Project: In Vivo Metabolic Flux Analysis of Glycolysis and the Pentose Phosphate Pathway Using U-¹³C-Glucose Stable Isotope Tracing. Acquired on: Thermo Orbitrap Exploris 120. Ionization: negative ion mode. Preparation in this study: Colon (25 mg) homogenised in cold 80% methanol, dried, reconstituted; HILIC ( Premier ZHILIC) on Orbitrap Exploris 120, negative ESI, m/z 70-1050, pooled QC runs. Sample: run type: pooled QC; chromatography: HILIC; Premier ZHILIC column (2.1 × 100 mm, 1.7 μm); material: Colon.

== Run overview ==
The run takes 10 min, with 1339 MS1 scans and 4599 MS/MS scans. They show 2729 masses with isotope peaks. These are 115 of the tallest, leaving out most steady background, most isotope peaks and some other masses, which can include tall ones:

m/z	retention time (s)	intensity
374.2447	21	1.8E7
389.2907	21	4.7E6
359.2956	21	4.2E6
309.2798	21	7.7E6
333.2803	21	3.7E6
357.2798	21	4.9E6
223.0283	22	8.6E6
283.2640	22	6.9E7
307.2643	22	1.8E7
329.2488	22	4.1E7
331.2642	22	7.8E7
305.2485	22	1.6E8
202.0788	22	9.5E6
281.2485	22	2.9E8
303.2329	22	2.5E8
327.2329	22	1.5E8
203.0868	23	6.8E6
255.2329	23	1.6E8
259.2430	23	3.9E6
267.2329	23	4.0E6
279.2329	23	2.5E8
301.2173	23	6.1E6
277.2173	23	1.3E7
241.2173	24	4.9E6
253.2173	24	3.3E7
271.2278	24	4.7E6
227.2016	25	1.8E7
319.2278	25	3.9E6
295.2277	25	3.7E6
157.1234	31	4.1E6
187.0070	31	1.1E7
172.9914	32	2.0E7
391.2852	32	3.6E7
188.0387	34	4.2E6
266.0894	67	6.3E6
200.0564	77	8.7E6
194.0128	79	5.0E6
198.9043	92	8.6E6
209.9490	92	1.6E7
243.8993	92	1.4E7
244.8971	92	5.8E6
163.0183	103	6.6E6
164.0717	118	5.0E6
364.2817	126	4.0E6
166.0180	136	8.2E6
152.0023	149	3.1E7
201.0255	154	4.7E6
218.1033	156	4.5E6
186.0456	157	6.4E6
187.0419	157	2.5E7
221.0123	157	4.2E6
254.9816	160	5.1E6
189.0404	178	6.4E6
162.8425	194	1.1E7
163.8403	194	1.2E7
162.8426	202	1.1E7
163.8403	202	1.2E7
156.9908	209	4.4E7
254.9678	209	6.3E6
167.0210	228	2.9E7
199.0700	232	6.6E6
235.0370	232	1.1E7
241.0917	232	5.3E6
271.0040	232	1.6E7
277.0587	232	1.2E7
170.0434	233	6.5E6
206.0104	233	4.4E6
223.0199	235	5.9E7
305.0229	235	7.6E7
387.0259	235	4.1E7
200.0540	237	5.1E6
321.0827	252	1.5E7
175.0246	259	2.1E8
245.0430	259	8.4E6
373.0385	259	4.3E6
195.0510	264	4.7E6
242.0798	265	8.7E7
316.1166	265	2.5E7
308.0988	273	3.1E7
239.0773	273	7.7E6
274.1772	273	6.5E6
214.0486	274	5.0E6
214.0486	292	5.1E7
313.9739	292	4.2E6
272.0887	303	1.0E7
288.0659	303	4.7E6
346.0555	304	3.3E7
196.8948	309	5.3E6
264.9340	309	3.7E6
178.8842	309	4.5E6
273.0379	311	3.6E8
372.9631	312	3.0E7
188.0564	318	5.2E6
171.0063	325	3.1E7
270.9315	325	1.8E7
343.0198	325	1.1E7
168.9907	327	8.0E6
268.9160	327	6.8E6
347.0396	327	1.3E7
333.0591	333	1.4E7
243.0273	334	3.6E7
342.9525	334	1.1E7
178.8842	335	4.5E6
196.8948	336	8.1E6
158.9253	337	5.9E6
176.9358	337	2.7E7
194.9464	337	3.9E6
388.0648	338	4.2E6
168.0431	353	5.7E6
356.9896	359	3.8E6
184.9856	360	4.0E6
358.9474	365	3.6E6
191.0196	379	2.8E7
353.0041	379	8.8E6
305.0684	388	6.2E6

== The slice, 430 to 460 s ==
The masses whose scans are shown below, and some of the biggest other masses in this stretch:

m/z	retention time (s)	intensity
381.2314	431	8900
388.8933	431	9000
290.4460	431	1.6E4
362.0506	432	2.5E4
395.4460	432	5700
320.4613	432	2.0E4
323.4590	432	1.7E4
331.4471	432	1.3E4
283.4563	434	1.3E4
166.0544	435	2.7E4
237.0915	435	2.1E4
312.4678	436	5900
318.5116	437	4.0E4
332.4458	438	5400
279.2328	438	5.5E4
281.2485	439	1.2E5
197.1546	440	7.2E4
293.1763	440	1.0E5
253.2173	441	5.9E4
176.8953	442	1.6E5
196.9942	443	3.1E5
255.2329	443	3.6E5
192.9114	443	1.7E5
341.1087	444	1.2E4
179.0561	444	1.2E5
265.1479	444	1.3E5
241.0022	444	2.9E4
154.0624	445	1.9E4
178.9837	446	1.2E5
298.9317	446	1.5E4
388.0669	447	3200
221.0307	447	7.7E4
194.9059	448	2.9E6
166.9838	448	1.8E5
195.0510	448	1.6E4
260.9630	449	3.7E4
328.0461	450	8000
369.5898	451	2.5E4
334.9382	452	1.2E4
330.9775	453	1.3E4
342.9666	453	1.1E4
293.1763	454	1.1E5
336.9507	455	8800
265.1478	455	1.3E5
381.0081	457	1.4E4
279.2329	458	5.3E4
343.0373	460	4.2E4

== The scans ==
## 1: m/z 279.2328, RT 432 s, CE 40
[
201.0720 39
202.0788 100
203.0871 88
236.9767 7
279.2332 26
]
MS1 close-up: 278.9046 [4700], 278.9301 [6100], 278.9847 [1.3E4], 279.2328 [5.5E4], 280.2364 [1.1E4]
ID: Ion formula probably C18H31O2-. Much of the strong signal is not assigned to this ion.

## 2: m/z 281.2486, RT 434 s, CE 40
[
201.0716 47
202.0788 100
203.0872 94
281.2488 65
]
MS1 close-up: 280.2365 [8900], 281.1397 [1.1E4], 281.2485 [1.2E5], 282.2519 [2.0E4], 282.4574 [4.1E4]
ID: Ion formula C18H33O2-; adduct and structure open. Much of the strong signal is not assigned to this ion.

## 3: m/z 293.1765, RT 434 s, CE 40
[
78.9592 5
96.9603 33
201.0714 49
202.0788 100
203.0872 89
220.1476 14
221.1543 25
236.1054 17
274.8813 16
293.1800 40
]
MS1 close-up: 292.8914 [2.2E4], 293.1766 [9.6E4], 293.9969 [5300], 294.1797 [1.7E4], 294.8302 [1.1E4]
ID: Ion formula probably C17H25O4-. Much of the strong signal is not assigned to this ion.

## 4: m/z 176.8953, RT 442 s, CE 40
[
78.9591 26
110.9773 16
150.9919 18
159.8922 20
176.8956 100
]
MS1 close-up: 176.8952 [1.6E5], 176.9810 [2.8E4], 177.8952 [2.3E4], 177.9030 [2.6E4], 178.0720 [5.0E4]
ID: Likely inorganic or metal-containing ion. Estimated probability 0.65.

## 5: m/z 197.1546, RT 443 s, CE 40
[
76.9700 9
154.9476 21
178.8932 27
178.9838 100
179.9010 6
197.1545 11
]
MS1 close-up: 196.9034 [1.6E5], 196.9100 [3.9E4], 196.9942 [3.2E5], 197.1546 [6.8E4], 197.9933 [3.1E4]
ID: Ion formula probably C12H21O2-. Much of the strong signal is not assigned to this ion. The spectrum may be mixed.

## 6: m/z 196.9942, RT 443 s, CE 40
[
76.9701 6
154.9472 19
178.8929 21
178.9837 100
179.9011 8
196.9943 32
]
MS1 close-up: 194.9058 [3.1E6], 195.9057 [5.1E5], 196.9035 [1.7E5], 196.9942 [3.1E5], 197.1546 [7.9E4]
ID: Likely inorganic or metal-containing ion. Estimated probability 0.80.

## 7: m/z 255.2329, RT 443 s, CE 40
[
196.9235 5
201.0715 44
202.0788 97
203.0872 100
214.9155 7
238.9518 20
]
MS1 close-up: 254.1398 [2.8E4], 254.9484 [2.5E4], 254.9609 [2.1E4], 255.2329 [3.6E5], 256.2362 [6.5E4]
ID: Ion C16H31O2-, likely [M-H]- of C16H32O2; structure open. Much of the strong signal is not assigned to this ion.

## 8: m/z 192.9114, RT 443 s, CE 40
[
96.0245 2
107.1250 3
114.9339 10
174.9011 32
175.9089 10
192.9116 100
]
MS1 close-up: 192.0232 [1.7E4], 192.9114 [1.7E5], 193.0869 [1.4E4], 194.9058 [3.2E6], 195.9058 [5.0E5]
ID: Likely inorganic or metal-containing ion. Estimated probability 0.65.

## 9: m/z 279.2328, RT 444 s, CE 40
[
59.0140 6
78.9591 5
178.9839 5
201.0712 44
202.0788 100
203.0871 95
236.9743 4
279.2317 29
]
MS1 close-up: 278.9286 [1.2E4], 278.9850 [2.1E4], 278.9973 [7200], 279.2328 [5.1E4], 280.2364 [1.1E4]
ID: Ion formula probably C18H31O2-. Much of the strong signal is not assigned to this ion.

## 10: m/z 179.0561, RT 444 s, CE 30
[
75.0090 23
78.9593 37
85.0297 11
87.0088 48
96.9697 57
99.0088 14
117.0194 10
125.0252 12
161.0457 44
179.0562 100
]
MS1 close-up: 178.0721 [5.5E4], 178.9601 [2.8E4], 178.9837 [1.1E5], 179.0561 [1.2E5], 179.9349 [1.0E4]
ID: Ion formula C6H11O6-; adduct and structure open. Estimated probability 1.00. The spectrum may be mixed.
Peak formulas, by exact mass:
- 179.0562 C6H11O6- precursor
- 161.0457 C6H9O5-
- 125.0252 C6H5O3-
- 117.0194 C4H5O4-
- 99.0088 C4H3O3-
- 87.0088 C3H3O3-
- 85.0297 C4H5O2-
- 75.0090 C2H3O3-

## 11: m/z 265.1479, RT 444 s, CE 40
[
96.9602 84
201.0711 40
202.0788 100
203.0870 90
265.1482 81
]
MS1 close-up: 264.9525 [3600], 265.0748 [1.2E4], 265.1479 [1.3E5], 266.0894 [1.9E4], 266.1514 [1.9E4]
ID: Ion formula C12H25O4S-; adduct and structure open. Much of the strong signal is not assigned to this ion.

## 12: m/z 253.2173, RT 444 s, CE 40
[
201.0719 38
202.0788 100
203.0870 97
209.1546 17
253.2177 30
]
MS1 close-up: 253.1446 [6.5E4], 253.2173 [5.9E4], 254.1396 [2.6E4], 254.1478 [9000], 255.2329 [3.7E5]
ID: Ion C16H29O2-, likely [M-H]- of C16H30O2; structure open. Much of the strong signal is not assigned to this ion. The spectrum may be mixed.

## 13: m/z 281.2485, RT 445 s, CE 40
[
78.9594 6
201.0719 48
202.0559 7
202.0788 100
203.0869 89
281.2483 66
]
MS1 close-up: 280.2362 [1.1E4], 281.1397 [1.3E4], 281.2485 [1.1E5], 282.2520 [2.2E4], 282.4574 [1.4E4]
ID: Ion formula C18H33O2-; adduct and structure open. Much of the strong signal is not assigned to this ion.

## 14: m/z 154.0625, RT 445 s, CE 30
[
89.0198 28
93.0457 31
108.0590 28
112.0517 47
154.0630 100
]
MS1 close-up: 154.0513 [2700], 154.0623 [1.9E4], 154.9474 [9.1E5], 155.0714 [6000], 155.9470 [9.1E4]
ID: Ion formula probably C6H8N3O2-. Estimated probability 0.73.
Peak formulas, by exact mass:
- 154.0630 C6H8N3O2- precursor
- 112.0517 C4H6N3O-
- 93.0457 C5H5N2-

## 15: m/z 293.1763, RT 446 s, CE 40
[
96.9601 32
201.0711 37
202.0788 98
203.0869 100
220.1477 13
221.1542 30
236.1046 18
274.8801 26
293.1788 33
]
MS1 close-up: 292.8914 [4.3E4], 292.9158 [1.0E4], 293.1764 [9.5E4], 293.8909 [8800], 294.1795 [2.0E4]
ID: Ion formula probably C17H25O4-. Much of the strong signal is not assigned to this ion.

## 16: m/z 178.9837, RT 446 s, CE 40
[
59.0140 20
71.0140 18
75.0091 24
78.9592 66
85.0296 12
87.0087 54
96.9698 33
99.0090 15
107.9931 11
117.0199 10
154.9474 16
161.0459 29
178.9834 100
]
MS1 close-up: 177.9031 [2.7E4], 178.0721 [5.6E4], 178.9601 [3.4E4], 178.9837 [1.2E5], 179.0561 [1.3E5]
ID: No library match. Formula: undetermined. Fragments with one fitting formula: 75.0091 C2H3O3-. The spectrum may be mixed.

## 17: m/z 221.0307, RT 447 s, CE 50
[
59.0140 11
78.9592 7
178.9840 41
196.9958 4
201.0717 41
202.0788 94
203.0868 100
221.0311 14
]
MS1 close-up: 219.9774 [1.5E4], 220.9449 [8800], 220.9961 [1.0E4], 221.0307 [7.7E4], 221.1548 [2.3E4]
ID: Ion formula probably C7H9O8-. Another ion of the same compound would help confirm this. Much of the strong signal is not assigned to this ion.

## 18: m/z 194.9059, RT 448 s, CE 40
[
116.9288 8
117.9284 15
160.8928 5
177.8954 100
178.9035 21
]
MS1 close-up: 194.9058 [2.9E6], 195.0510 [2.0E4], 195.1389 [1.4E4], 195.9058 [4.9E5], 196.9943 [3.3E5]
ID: Likely inorganic or metal-containing ion. Estimated probability 0.80.

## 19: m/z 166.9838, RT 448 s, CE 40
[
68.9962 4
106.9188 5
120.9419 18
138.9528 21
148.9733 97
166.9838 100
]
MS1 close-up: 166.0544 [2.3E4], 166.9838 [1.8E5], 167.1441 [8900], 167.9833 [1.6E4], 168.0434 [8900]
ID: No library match. Formula candidates: C4H7O3S2-, score 0.55. Top candidate: [M-H]- of C4H8O3S2. Assuming C4H7O3S2-: assigned product ions: 148.9733 C4H5O2S2-, 138.9528 C2H3O3S2-, 120.9419 C2HO2S2-. Precursor loses H2O to 148.9733, C2H4 to 138.9528, C2H6O to 120.9419.

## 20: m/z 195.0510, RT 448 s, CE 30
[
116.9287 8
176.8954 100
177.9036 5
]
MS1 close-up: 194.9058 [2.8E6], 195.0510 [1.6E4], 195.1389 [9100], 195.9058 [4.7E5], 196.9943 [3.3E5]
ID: Ion formula probably C6H11O7-. The spectrum may be mixed.

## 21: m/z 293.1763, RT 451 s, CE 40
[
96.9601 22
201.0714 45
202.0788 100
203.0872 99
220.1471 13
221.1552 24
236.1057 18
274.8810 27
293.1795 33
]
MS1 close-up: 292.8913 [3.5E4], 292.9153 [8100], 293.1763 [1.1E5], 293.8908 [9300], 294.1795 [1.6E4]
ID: Ion formula probably C17H25O4-. Much of the strong signal is not assigned to this ion.

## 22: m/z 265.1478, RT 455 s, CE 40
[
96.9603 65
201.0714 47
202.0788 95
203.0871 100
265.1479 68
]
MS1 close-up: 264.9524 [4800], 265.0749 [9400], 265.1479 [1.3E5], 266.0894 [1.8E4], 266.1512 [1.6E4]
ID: Ion formula C12H25O4S-; adduct and structure open. Much of the strong signal is not assigned to this ion.

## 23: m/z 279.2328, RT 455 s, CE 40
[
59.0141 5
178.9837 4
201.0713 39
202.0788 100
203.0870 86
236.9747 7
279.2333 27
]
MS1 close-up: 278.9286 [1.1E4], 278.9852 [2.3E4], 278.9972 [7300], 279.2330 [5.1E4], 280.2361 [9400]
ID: Ion formula probably C18H31O2-. Much of the strong signal is not assigned to this ion.

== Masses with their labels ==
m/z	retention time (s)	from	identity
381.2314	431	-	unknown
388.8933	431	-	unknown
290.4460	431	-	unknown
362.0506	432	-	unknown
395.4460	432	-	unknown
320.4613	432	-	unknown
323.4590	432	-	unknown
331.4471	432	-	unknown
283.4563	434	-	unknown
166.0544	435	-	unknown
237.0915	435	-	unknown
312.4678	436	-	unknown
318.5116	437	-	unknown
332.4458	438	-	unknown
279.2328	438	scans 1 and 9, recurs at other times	tentatively C18H31O2- (the spectrum may be mixed) (perhaps background, or a peak's tail)
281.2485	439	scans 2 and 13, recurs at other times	probably C18H33O2- (the spectrum may be mixed) (perhaps background, or a peak's tail)
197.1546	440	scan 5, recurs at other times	tentatively C12H21O2- (the spectrum may be mixed) (perhaps background, or a peak's tail)
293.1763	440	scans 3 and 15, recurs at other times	tentatively C17H25O4- (the spectrum may be mixed) (perhaps background, or a peak's tail)
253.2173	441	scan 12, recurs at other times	probably C16H30O2 [M-H]- (the spectrum may be mixed) (perhaps background, or a peak's tail)
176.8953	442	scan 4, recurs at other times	probably an inorganic or metal-containing ion (perhaps background, or a peak's tail)
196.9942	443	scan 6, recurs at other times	probably an inorganic or metal-containing ion (perhaps background, or a peak's tail)
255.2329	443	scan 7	probably C16H32O2 [M-H]- (the spectrum may be mixed)
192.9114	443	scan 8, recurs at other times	probably an inorganic or metal-containing ion (perhaps background, or a peak's tail)
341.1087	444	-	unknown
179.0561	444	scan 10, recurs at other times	C6H11O6- (the spectrum may be mixed) (perhaps background, or a peak's tail)
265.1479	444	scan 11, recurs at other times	probably C12H25O4S- (the spectrum may be mixed) (perhaps background, or a peak's tail)
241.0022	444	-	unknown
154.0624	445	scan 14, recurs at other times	tentatively C6H8N3O2- (perhaps background, or a peak's tail)
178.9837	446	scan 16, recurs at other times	unknown (perhaps background, or a peak's tail)
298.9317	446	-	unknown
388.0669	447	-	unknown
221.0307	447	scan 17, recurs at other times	tentatively C7H9O8- (the spectrum may be mixed) (perhaps background, or a peak's tail)
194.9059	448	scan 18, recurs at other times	probably an inorganic or metal-containing ion (perhaps background, or a peak's tail)
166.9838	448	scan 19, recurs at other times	unknown (perhaps background, or a peak's tail)
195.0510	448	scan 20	tentatively C6H11O7- (the spectrum may be mixed)
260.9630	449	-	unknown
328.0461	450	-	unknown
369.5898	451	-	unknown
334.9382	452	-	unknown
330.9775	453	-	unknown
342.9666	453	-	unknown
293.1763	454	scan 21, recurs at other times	tentatively C17H25O4- (the spectrum may be mixed) (perhaps background, or a peak's tail)
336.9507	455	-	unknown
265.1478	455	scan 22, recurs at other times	probably C12H25O4S- (the spectrum may be mixed) (perhaps background, or a peak's tail)
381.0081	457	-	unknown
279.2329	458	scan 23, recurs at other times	tentatively C18H31O2- (the spectrum may be mixed) (perhaps background, or a peak's tail)
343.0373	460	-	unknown